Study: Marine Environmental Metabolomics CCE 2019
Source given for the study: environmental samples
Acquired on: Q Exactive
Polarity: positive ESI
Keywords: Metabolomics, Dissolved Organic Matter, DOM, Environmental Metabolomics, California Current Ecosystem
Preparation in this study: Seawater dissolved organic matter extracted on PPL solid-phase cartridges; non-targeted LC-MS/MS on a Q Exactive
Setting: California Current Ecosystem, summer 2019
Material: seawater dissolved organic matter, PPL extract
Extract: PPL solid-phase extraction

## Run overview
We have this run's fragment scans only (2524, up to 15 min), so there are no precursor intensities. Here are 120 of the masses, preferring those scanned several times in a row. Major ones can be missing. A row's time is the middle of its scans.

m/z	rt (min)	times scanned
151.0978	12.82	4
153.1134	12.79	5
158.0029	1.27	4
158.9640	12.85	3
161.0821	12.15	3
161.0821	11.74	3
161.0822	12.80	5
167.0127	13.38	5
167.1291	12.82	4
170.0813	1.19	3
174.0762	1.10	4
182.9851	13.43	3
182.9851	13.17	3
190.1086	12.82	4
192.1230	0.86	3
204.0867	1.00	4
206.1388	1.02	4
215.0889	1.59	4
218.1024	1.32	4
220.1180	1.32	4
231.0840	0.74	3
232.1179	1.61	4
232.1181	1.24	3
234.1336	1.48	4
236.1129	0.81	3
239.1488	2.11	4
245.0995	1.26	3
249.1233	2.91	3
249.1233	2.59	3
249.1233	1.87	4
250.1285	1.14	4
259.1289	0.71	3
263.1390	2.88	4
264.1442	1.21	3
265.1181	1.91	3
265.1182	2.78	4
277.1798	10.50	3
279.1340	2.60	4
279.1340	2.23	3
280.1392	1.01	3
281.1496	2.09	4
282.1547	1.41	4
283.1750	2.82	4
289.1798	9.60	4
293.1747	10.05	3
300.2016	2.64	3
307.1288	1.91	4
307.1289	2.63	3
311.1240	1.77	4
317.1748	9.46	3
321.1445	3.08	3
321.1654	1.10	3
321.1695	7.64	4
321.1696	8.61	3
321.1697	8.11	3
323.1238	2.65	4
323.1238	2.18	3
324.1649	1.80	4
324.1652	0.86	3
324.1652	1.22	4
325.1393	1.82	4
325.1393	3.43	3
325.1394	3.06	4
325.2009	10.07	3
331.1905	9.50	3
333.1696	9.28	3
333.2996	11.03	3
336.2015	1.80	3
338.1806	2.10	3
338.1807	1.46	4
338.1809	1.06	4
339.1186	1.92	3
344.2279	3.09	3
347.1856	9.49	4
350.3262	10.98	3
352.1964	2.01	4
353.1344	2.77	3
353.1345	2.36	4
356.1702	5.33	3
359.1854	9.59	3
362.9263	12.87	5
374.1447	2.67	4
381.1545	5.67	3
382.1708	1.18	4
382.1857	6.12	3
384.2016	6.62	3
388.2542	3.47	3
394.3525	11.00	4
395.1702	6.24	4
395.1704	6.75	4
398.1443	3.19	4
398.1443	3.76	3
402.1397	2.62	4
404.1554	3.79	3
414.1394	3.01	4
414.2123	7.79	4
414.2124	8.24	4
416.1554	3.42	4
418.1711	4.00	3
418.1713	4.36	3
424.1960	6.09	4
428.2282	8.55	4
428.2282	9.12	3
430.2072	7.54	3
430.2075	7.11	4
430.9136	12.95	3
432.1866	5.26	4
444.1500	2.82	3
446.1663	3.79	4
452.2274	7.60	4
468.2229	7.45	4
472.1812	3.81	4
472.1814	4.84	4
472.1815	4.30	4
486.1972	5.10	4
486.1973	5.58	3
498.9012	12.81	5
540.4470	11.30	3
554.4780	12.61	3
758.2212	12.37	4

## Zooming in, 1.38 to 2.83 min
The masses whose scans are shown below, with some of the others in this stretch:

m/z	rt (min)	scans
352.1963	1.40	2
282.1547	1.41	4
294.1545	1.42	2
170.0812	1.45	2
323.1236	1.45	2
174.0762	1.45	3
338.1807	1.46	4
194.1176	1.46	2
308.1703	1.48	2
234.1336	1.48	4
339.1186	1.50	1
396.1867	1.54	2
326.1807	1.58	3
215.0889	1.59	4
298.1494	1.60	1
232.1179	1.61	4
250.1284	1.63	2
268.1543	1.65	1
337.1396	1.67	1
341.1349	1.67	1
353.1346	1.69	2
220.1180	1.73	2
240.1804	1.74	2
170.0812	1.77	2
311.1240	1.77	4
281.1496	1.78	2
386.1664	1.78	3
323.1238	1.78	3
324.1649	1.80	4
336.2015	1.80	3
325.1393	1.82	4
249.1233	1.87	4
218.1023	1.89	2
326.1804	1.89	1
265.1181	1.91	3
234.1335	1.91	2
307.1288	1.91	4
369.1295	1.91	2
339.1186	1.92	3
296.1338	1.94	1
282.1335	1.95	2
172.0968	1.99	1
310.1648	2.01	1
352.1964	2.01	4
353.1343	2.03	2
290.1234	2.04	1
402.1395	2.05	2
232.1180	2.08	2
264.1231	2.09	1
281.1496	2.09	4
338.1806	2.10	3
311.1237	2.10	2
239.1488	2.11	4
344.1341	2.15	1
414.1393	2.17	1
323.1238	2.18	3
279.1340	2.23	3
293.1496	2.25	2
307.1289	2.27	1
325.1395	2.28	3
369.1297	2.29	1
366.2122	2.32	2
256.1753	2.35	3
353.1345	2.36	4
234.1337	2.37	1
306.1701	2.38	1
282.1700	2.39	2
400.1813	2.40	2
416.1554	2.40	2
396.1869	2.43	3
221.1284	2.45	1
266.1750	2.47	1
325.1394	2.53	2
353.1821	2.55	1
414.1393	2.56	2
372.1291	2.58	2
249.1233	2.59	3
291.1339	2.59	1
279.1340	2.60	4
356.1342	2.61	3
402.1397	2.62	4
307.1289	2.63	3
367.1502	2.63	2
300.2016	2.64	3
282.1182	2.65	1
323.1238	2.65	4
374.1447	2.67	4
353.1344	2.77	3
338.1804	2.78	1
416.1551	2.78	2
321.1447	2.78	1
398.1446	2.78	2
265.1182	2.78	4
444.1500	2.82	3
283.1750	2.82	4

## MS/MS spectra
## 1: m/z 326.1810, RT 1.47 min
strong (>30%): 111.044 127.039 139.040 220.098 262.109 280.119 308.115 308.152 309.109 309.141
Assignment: Tentative composition C13H28NO8+. Another ion of the same compound would help confirm this.

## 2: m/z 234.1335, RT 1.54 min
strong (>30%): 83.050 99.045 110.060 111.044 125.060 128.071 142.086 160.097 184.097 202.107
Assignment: Tentatively N-(4-hydroxy-2,5-dimethoxy-6-methyloxan-3-yl)acetamide, COC1OC(C)C(OC)C(O)C1NC(C)=O or a related isomer (C10H19NO5, [M+H]+). Likely class: Organooxygen compounds.
Peaks:
- 83.050 C5H7O+ loss of C5H13NO4
- 99.045 C5H7O2+ loss of C5H13NO3
- 110.060 C6H8NO+
- 111.044 C6H7O2+
- 125.060 C7H9O2+
- 128.071 C6H10NO2+ loss of C4H10O3
- 142.086 C7H12NO2+ loss of C3H8O3
- 160.097 C7H14NO3+ loss of C3H6O2
- 184.097 C9H14NO3+
- 202.107 C9H16NO4+ loss of CH4O

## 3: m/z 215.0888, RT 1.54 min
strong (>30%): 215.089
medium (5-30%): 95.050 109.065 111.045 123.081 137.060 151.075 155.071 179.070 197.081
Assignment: No confident formula. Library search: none.

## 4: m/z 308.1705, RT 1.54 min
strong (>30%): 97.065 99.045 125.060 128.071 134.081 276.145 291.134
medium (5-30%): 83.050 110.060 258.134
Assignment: Tentative composition C13H26NO7+. This scan alone may not settle the call.
Peaks:
- 83.050 C5H7O+
- 97.065 C6H9O+
- 99.045 C5H7O2+
- 110.060 C6H8NO+
- 125.060 C7H9O2+
- 128.071 C6H10NO2+ loss of C7H16O5
- 134.081 C5H12NO3+ loss of C8H14O4
- 258.134 C12H20NO5+
- 276.145 C12H22NO6+ loss of CH4O

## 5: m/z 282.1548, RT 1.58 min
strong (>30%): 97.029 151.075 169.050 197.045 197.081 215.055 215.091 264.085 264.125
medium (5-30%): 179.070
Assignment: Tentative composition C11H24NO7+.
Peaks:
- 97.029 C5H5O2+
- 151.075 C9H11O2+
- 169.050 C8H9O4+
- 179.070 C10H11O3+
- 197.081 C10H13O4+

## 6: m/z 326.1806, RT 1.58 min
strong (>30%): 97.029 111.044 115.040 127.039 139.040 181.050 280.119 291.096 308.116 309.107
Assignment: Tentative composition C13H28NO8+. Another ion of the same compound would help confirm this.

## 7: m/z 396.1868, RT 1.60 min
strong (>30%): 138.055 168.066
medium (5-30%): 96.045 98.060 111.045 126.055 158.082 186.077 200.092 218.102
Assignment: Tentatively COC1OC(C)C(OC2OC(CO)C(O)C(OC)C2NC(C)=O)C(O)C1O or a related isomer (C16H29NO10, [M+H]+).
Peaks:
- 96.045 C5H6NO+
- 98.060 C5H8NO+
- 111.045 C6H7O2+
- 126.055 C6H8NO2+
- 138.055 C7H8NO2+
- 158.082 C7H12NO3+
- 168.066 C8H10NO3+
- 186.077 C8H12NO4+
- 200.092 C9H14NO4+ loss of C7H16O6
- 218.102 C9H16NO5+ loss of C7H14O5

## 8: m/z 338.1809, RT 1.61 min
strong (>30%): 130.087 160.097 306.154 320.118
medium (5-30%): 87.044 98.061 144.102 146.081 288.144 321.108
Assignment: C14H28NO8+; most likely C14H27NO8 as [M+H]+. No structure assigned. Likely class: Organooxygen compounds.
Peaks:
- 87.044 C4H7O2+
- 98.061 C5H8NO+
- 130.087 C6H12NO2+
- 144.102 C7H14NO2+ loss of C7H14O6
- 146.081 C6H12NO3+ loss of C8H16O5
- 160.097 C7H14NO3+ loss of C7H14O5
- 288.144 C13H22NO6+

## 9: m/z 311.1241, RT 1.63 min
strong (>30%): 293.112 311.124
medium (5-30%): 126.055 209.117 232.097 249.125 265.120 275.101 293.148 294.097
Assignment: C14H19N2O6+; most likely C14H18N2O6 as [M+H]+. No structure assigned.
Peaks:
- 126.055 C6H8NO2+ loss of C8H11NO4
- 209.117 C12H17O3+ loss of C2H2N2O3
- 232.097 C13H14NO3+ loss of CH5NO3
- 249.125 C13H17N2O3+ loss of CH2O3
- 265.120 C13H17N2O4+ loss of CH2O2
- 311.124 C14H19N2O6+ (precursor)

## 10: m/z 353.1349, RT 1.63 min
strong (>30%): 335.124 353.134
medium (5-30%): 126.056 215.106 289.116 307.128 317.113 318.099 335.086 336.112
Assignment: Tentative composition C16H21N2O7+. This scan alone may not settle the call.
Peaks:
- 126.056 C6H8NO2+
- 289.116 C12H19NO7+•
- 317.113 C16H17N2O5+ loss of 2 H2O
- 318.099 C16H16NO6+ loss of H2O + NH3
- 335.124 C16H19N2O6+ loss of H2O
- 353.134 C16H21N2O7+ (precursor)

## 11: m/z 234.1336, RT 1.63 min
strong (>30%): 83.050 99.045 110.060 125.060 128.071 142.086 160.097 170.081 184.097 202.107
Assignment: Tentatively N-(4-hydroxy-2,5-dimethoxy-6-methyloxan-3-yl)acetamide, COC1OC(C)C(OC)C(O)C1NC(C)=O or a related isomer (C10H19NO5, [M+H]+). Likely class: Organooxygen compounds.
Peaks:
- 83.050 C5H7O+ loss of C5H13NO4
- 99.045 C5H7O2+ loss of C5H13NO3
- 110.060 C6H8NO+
- 125.060 C7H9O2+
- 128.071 C6H10NO2+ loss of C4H10O3
- 142.086 C7H12NO2+ loss of C3H8O3
- 160.097 C7H14NO3+ loss of C3H6O2
- 170.081 C8H12NO3+
- 184.097 C9H14NO3+
- 202.107 C9H16NO4+ loss of CH4O

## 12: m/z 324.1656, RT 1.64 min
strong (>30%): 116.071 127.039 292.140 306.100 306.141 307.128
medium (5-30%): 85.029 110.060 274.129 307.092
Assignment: Mass differences fit CH4O to 292.140. Fragments with one fitting formula: 116.071 C5H10NO2+, 110.060 C6H8NO+, 85.029 C4H5O2+. No confident formula. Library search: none.

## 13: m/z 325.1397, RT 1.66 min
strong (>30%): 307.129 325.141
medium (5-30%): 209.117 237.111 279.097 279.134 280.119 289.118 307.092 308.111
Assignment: C15H21N2O6+; most likely C15H20N2O6 as [M+H]+. No structure assigned.
Peaks:
- 209.117 C12H17O3+ loss of C3H4N2O3
- 279.134 C14H19N2O4+ loss of CH2O2
- 280.119 C14H18NO5+ loss of CH3NO
- 325.141 C15H21N2O6+ (precursor)

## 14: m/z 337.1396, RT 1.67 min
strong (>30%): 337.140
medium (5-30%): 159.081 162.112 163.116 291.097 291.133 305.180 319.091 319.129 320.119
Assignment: Tentative composition C16H21N2O6+.

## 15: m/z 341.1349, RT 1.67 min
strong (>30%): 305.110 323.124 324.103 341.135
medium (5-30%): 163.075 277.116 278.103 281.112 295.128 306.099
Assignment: Ion formula C15H21N2O7+; adduct and structure open.
Peaks:
- 163.075 C10H11O2+ loss of C5H10N2O5
- 278.103 C14H16NO5+ loss of CH5NO2
- 306.099 C15H16NO6+ loss of H2O + NH3
- 341.135 C15H21N2O7+ (precursor)

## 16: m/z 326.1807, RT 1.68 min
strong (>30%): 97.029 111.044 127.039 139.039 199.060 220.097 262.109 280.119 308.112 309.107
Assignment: Tentative composition C13H28NO8+. This spectrum alone may not be enough to confirm it.

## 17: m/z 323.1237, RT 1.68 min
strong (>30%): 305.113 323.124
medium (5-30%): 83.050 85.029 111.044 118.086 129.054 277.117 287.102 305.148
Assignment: C15H19N2O6+; most likely C15H18N2O6 as [M+H]+. No structure assigned.
Peaks:
- 83.050 C5H7O+
- 85.029 C4H5O2+
- 111.044 C6H7O2+
- 118.086 C5H12NO2+
- 129.054 C6H9O3+ loss of C9H10N2O3
- 323.124 C15H19N2O6+ (precursor)

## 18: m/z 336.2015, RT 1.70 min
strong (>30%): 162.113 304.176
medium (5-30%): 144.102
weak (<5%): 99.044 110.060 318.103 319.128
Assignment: C15H30NO7+; most likely C15H29NO7 as [M+H]+. No structure assigned.
Peaks:
- 99.044 C5H7O2+
- 110.060 C6H8NO+
- 144.102 C7H14NO2+ loss of C8H16O5
- 162.113 C7H16NO3+ loss of C8H14O4
- 304.176 C14H26NO6+ loss of CH4O

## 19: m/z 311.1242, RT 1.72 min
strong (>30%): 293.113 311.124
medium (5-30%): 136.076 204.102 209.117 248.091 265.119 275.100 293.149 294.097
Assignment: C14H19N2O6+; most likely C14H18N2O6 as [M+H]+. No structure assigned. This scan alone may not settle the call.
Chance of each structure for C14H18N2O6 [M+H]+:
- NC(=O)CCC(NC(Cc1ccc(O)cc1)C(=O)O)C(=O)O: 0.45
- Glutamyltyrosine, NC(CCC(=O)NC(Cc1ccc(O)cc1)C(=O)O)C(=O)O: 0.05
- NC(Cc1ccc(O)cc1C(=O)C(N)CCC(=O)O)C(=O)O: 0.03
- other: 0.47
Peaks:
- 136.076 C8H10NO+ loss of C6H9NO5
- 204.102 C12H14NO2+ loss of C2H5NO4
- 209.117 C12H17O3+ loss of C2H2N2O3
- 265.119 C13H17N2O4+ loss of CH2O2
- 294.097 C14H16NO6+ loss of NH3
- 311.124 C14H19N2O6+ (precursor)

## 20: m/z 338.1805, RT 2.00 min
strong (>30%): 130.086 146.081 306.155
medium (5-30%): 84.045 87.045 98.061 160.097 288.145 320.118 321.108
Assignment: C14H28NO8+; most likely C14H27NO8 as [M+H]+. No structure assigned.
Peaks:
- 84.045 C4H6NO+
- 87.045 C4H7O2+
- 98.061 C5H8NO+
- 130.086 C6H12NO2+
- 146.081 C6H12NO3+ loss of C8H16O5
- 160.097 C7H14NO3+ loss of C7H14O5
- 288.145 C13H22NO6+

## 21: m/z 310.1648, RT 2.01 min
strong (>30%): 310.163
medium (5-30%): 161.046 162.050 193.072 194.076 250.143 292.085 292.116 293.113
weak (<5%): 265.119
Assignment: Mass differences fit C2H4O2 to 250.143. No confident formula. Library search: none.

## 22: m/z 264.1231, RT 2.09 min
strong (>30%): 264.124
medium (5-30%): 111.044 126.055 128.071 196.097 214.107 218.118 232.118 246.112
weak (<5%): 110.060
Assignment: Ion formula C14H18NO4+; adduct and structure open.
Peaks:
- 110.060 C6H8NO+ loss of C8H10O3
- 111.044 C6H7O2+ loss of C8H11NO2
- 126.055 C6H8NO2+ loss of C8H10O2
- 128.071 C6H10NO2+ loss of C8H8O2
- 196.097 C10H14NO3+ loss of C4H4O
- 214.107 C10H16NO4+ loss of C4H2
- 218.118 C13H16NO2+ loss of CH2O2
- 264.124 C14H18NO4+ (precursor)

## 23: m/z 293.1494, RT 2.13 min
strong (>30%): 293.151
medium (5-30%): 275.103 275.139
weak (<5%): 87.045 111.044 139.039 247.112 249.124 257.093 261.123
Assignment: C15H21N2O4+; most likely C15H20N2O4 as [M+H]+. No structure assigned. This scan alone may not settle the call.
Peaks:
- 87.045 C4H7O2+
- 111.044 C6H7O2+ loss of C9H14N2O2
- 139.039 C7H7O3+ loss of C8H14N2O
- 249.124 C13H17N2O3+ loss of C2H4O
- 293.151 C15H21N2O4+ (precursor)

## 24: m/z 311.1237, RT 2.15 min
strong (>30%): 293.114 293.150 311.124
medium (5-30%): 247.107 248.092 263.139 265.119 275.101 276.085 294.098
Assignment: C14H19N2O6+; most likely C14H18N2O6 as [M+H]+. No structure assigned.
Peaks:
- 248.092 C13H14NO4+ loss of CH5NO2
- 265.119 C13H17N2O4+ loss of CH2O2
- 293.114 C14H17N2O5+ loss of H2O
- 294.098 C14H16NO6+ loss of NH3
- 311.124 C14H19N2O6+ (precursor)

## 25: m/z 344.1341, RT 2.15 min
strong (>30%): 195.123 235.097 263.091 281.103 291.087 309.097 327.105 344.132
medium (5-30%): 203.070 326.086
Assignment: Mass differences fit H2O + NH3 to 309.097. No confident formula. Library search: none.

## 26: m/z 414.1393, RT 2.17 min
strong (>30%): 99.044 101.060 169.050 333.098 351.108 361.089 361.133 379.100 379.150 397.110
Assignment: Ion formula C18H24NO10+; adduct and structure open.
Peaks:
- 99.044 C5H7O2+
- 101.060 C5H9O2+
- 169.050 C8H9O4+
- 333.098 C17H17O7+
- 351.108 C17H19O8+ loss of CH5NO2

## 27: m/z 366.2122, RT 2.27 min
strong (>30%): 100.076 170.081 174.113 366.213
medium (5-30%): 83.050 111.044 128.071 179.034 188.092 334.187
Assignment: C16H32NO8+; most likely C16H31NO8 as [M+H]+. No structure assigned. Likely class: Organooxygen compounds.
Peaks:
- 83.050 C5H7O+
- 100.076 C5H10NO+
- 111.044 C6H7O2+
- 128.071 C6H10NO2+
- 170.081 C8H12NO3+
- 174.113 C8H16NO3+ loss of C8H16O5
- 179.034 C9H7O4+
- 188.092 C8H14NO4+ loss of C8H18O4
- 334.187 C15H28NO7+ loss of CH4O
- 366.213 C16H32NO8+ (precursor)

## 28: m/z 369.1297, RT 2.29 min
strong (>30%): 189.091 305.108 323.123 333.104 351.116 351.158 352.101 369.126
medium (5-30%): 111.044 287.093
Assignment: Ion formula C16H21N2O8+; adduct and structure open. This scan alone may not settle the call.
Peaks:
- 111.044 C6H7O2+
- 189.091 C12H13O2+ loss of C4H8N2O6
- 369.126 C16H21N2O8+ (precursor)

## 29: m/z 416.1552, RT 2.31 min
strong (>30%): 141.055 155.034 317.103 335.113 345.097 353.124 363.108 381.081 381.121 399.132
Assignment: C18H26NO10+; most likely C18H22O10 as [M+NH4]+. No structure assigned.
Peaks:
- 141.055 C7H9O3+
- 155.034 C7H7O4+
- 317.103 C17H17O6+
- 335.113 C17H19O7+
- 345.097 C18H17O7+
- 353.124 C17H21O8+ loss of CH5NO2
- 363.108 C18H19O8+ loss of 2 H2O + NH3

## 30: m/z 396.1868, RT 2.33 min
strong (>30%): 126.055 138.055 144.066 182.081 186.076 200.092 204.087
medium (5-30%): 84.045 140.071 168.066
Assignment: Tentatively COC1OC(C)C(OC2OC(CO)C(O)C(OC)C2NC(C)=O)C(O)C1O or a related isomer (C16H29NO10, [M+H]+). Likely class: Organooxygen compounds.
Peaks:
- 84.045 C4H6NO+
- 126.055 C6H8NO2+
- 138.055 C7H8NO2+
- 140.071 C7H10NO2+
- 144.066 C6H10NO3+
- 168.066 C8H10NO3+
- 182.081 C9H12NO3+
- 186.076 C8H12NO4+
- 200.092 C9H14NO4+ loss of C7H16O6
- 204.087 C8H14NO5+ loss of C8H16O5

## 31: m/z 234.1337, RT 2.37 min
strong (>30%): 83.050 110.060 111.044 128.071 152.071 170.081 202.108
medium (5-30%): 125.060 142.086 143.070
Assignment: Tentatively N-(4-hydroxy-2,5-dimethoxy-6-methyloxan-3-yl)acetamide, COC1OC(C)C(OC)C(O)C1NC(C)=O or a related isomer (C10H19NO5, [M+H]+). Likely class: Organooxygen compounds.
Peaks:
- 83.050 C5H7O+ loss of C5H13NO4
- 110.060 C6H8NO+
- 111.044 C6H7O2+
- 125.060 C7H9O2+
- 128.071 C6H10NO2+ loss of C4H10O3
- 142.086 C7H12NO2+ loss of C3H8O3
- 143.070 C7H11O3+ loss of C3H9NO2
- 152.071 C8H10NO2+
- 170.081 C8H12NO3+
- 202.108 C9H16NO4+ loss of CH4O

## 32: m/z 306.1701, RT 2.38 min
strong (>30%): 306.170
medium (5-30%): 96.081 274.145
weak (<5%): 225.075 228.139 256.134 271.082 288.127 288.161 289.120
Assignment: C17H24NO4+; most likely C17H23NO4 as [M+H]+. No structure assigned.
Chance of each structure for C17H23NO4 [M+H]+:
- COC1CC=C2CCN3CCCC4(O)COC(=O)C=C4C23C1: 0.18
- other: 0.82
Peaks:
- 96.081 C6H10N+
- 228.139 C15H18NO+ loss of C2H6O3
- 256.134 C16H18NO2+
- 274.145 C16H20NO3+ loss of CH4O
- 288.161 C17H22NO3+ loss of H2O
- 306.170 C17H24NO4+ (precursor)

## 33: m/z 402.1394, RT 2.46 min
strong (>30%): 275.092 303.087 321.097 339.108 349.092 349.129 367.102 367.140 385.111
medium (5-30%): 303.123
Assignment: C17H24NO10+; most likely C17H20O10 as [M+NH4]+. No structure assigned.
Peaks:
- 275.092 C15H15O5+
- 303.087 C16H15O6+
- 321.097 C16H17O7+
- 339.108 C16H19O8+ loss of CH5NO2

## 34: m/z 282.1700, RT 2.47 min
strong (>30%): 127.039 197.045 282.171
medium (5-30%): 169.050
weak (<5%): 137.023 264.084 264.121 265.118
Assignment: Ion formula C15H24NO4+; adduct and structure open.

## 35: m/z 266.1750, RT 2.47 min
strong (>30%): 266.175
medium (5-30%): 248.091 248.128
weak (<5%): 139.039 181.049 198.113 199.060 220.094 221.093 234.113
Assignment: Ion formula C15H24NO3+; adduct and structure open. This scan alone may not settle the call.

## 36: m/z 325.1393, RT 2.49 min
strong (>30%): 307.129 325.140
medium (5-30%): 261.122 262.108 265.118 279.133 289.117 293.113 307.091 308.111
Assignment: Ion formula C15H21N2O6+; adduct and structure open.

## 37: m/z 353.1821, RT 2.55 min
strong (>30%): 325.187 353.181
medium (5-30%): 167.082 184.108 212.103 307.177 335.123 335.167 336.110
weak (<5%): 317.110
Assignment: Mass differences fit CO to 325.187, CH2O2 to 307.177. Fragments with one fitting formula: 167.082 C8H11N2O2+. No confident formula. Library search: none.

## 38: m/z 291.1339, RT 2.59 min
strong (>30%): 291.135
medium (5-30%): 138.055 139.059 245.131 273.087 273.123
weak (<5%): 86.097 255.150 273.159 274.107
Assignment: Ion formula C15H19N2O4+; adduct and structure open.

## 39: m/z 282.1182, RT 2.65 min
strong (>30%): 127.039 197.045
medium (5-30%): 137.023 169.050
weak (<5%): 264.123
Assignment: C10H20NO8+; most likely C10H16O8 as [M+NH4]+. No structure assigned.
Peaks:
- 127.039 C6H7O3+
- 137.023 C7H5O3+
- 169.050 C8H9O4+
- 197.045 C9H9O5+

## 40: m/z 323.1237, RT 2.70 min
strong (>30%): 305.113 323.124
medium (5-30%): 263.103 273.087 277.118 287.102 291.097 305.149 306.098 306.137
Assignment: Ion formula C15H19N2O6+; adduct and structure open.

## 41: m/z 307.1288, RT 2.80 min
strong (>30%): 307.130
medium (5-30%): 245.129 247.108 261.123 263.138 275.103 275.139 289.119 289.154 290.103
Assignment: Tentative composition C15H19N2O5+.
Peaks:
- 245.129 C14H17N2O2+ loss of CH2O3
- 247.108 C13H15N2O3+ loss of C2H4O2
- 275.103 C14H15N2O4+ loss of CH4O
- 289.119 C15H17N2O4+ loss of H2O
- 290.103 C15H16NO5+ loss of NH3
- 307.130 C15H19N2O5+ (precursor)

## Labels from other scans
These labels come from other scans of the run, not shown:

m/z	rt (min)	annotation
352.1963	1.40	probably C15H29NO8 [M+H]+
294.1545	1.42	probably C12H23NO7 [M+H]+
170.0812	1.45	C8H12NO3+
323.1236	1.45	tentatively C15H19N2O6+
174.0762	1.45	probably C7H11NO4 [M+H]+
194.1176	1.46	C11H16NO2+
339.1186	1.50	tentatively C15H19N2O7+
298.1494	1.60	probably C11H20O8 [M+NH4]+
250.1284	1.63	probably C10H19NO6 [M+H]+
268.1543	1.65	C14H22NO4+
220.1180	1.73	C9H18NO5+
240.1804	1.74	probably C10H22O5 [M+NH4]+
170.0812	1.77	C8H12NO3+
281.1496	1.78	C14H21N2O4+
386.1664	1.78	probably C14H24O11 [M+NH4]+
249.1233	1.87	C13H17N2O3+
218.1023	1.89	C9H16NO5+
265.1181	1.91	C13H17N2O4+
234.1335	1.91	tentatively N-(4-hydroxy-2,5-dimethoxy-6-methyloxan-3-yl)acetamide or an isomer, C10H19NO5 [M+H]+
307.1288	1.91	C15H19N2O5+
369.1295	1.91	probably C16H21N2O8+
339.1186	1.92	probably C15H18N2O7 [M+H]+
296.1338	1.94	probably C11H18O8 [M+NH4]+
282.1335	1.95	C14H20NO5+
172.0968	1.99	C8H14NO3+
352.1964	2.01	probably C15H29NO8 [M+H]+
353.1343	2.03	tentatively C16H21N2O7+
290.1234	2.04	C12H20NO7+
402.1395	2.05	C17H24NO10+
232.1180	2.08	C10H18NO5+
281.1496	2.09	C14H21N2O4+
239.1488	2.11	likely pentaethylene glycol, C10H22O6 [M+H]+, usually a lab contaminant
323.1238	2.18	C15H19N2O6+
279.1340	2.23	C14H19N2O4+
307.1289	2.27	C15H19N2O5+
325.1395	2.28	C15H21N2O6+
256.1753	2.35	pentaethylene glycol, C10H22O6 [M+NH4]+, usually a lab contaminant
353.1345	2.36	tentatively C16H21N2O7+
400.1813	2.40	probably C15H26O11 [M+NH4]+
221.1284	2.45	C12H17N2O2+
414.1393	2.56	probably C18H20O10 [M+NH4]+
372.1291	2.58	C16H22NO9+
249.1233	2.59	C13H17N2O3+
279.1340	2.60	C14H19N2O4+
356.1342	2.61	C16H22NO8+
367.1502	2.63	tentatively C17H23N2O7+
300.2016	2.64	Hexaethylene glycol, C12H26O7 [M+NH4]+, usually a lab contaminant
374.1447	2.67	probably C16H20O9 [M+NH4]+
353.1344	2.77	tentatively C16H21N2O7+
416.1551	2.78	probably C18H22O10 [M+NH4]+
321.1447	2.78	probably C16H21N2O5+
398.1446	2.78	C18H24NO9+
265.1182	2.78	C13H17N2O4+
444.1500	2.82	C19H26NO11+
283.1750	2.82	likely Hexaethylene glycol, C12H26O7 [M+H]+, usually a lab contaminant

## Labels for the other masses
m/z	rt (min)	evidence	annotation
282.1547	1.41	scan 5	tentatively C11H24NO7+
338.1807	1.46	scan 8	probably C14H27NO8 [M+H]+
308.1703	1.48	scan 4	tentatively C13H26NO7+
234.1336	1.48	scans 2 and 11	tentatively N-(4-hydroxy-2,5-dimethoxy-6-methyloxan-3-yl)acetamide or an isomer, C10H19NO5 [M+H]+
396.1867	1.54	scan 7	tentatively COC1OC(C)C(OC2OC(CO)C(O)C(OC)C2NC(C)=O)C(O)C1O or an isomer, C16H29NO10 [M+H]+
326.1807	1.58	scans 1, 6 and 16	tentatively C13H28NO8+
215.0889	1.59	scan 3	not assigned
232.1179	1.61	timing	probably [M+H-H2O]+ of the molecule that gives 250.1284 (C10H19NO6)
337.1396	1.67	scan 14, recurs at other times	tentatively C16H21N2O6+ (perhaps background, or a peak's tail)
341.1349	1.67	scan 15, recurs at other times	C15H21N2O7+ (perhaps background, or a peak's tail)
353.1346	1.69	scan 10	tentatively C16H21N2O7+
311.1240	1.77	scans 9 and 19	probably C14H18N2O6 [M+H]+
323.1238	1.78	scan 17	probably C15H18N2O6 [M+H]+
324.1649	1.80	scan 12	not assigned
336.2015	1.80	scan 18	probably C15H29NO7 [M+H]+
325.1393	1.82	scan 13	probably C15H20N2O6 [M+H]+
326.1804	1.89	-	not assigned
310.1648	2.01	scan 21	not assigned
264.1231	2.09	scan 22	C14H18NO4+
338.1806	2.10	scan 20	probably C14H27NO8 [M+H]+
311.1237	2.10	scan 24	probably C14H18N2O6 [M+H]+
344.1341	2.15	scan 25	not assigned
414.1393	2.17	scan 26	C18H24NO10+
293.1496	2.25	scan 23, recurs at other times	probably C15H20N2O4 [M+H]+ (perhaps background, or a peak's tail)
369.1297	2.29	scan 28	probably C16H21N2O8+
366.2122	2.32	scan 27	probably C16H31NO8 [M+H]+
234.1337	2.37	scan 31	tentatively N-(4-hydroxy-2,5-dimethoxy-6-methyloxan-3-yl)acetamide or an isomer, C10H19NO5 [M+H]+
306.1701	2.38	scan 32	probably C17H23NO4 [M+H]+
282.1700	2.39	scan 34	probably C15H24NO4+
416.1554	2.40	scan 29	probably C18H22O10 [M+NH4]+
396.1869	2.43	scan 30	tentatively COC1OC(C)C(OC2OC(CO)C(O)C(OC)C2NC(C)=O)C(O)C1O or an isomer, C16H29NO10 [M+H]+
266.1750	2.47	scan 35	probably C15H24NO3+
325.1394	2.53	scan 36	probably C15H21N2O6+
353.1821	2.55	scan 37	not assigned
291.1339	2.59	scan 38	probably C15H19N2O4+
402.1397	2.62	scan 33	probably C17H20O10 [M+NH4]+
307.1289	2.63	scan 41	tentatively C15H19N2O5+
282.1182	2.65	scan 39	probably C10H16O8 [M+NH4]+
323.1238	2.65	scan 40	probably C15H19N2O6+
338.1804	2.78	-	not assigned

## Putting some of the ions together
- At 1.63 min, 2 masses probably come from one molecule, C10H19NO6: 250.1284 [M+H]+ and 232.1179 [M+H-H2O]+.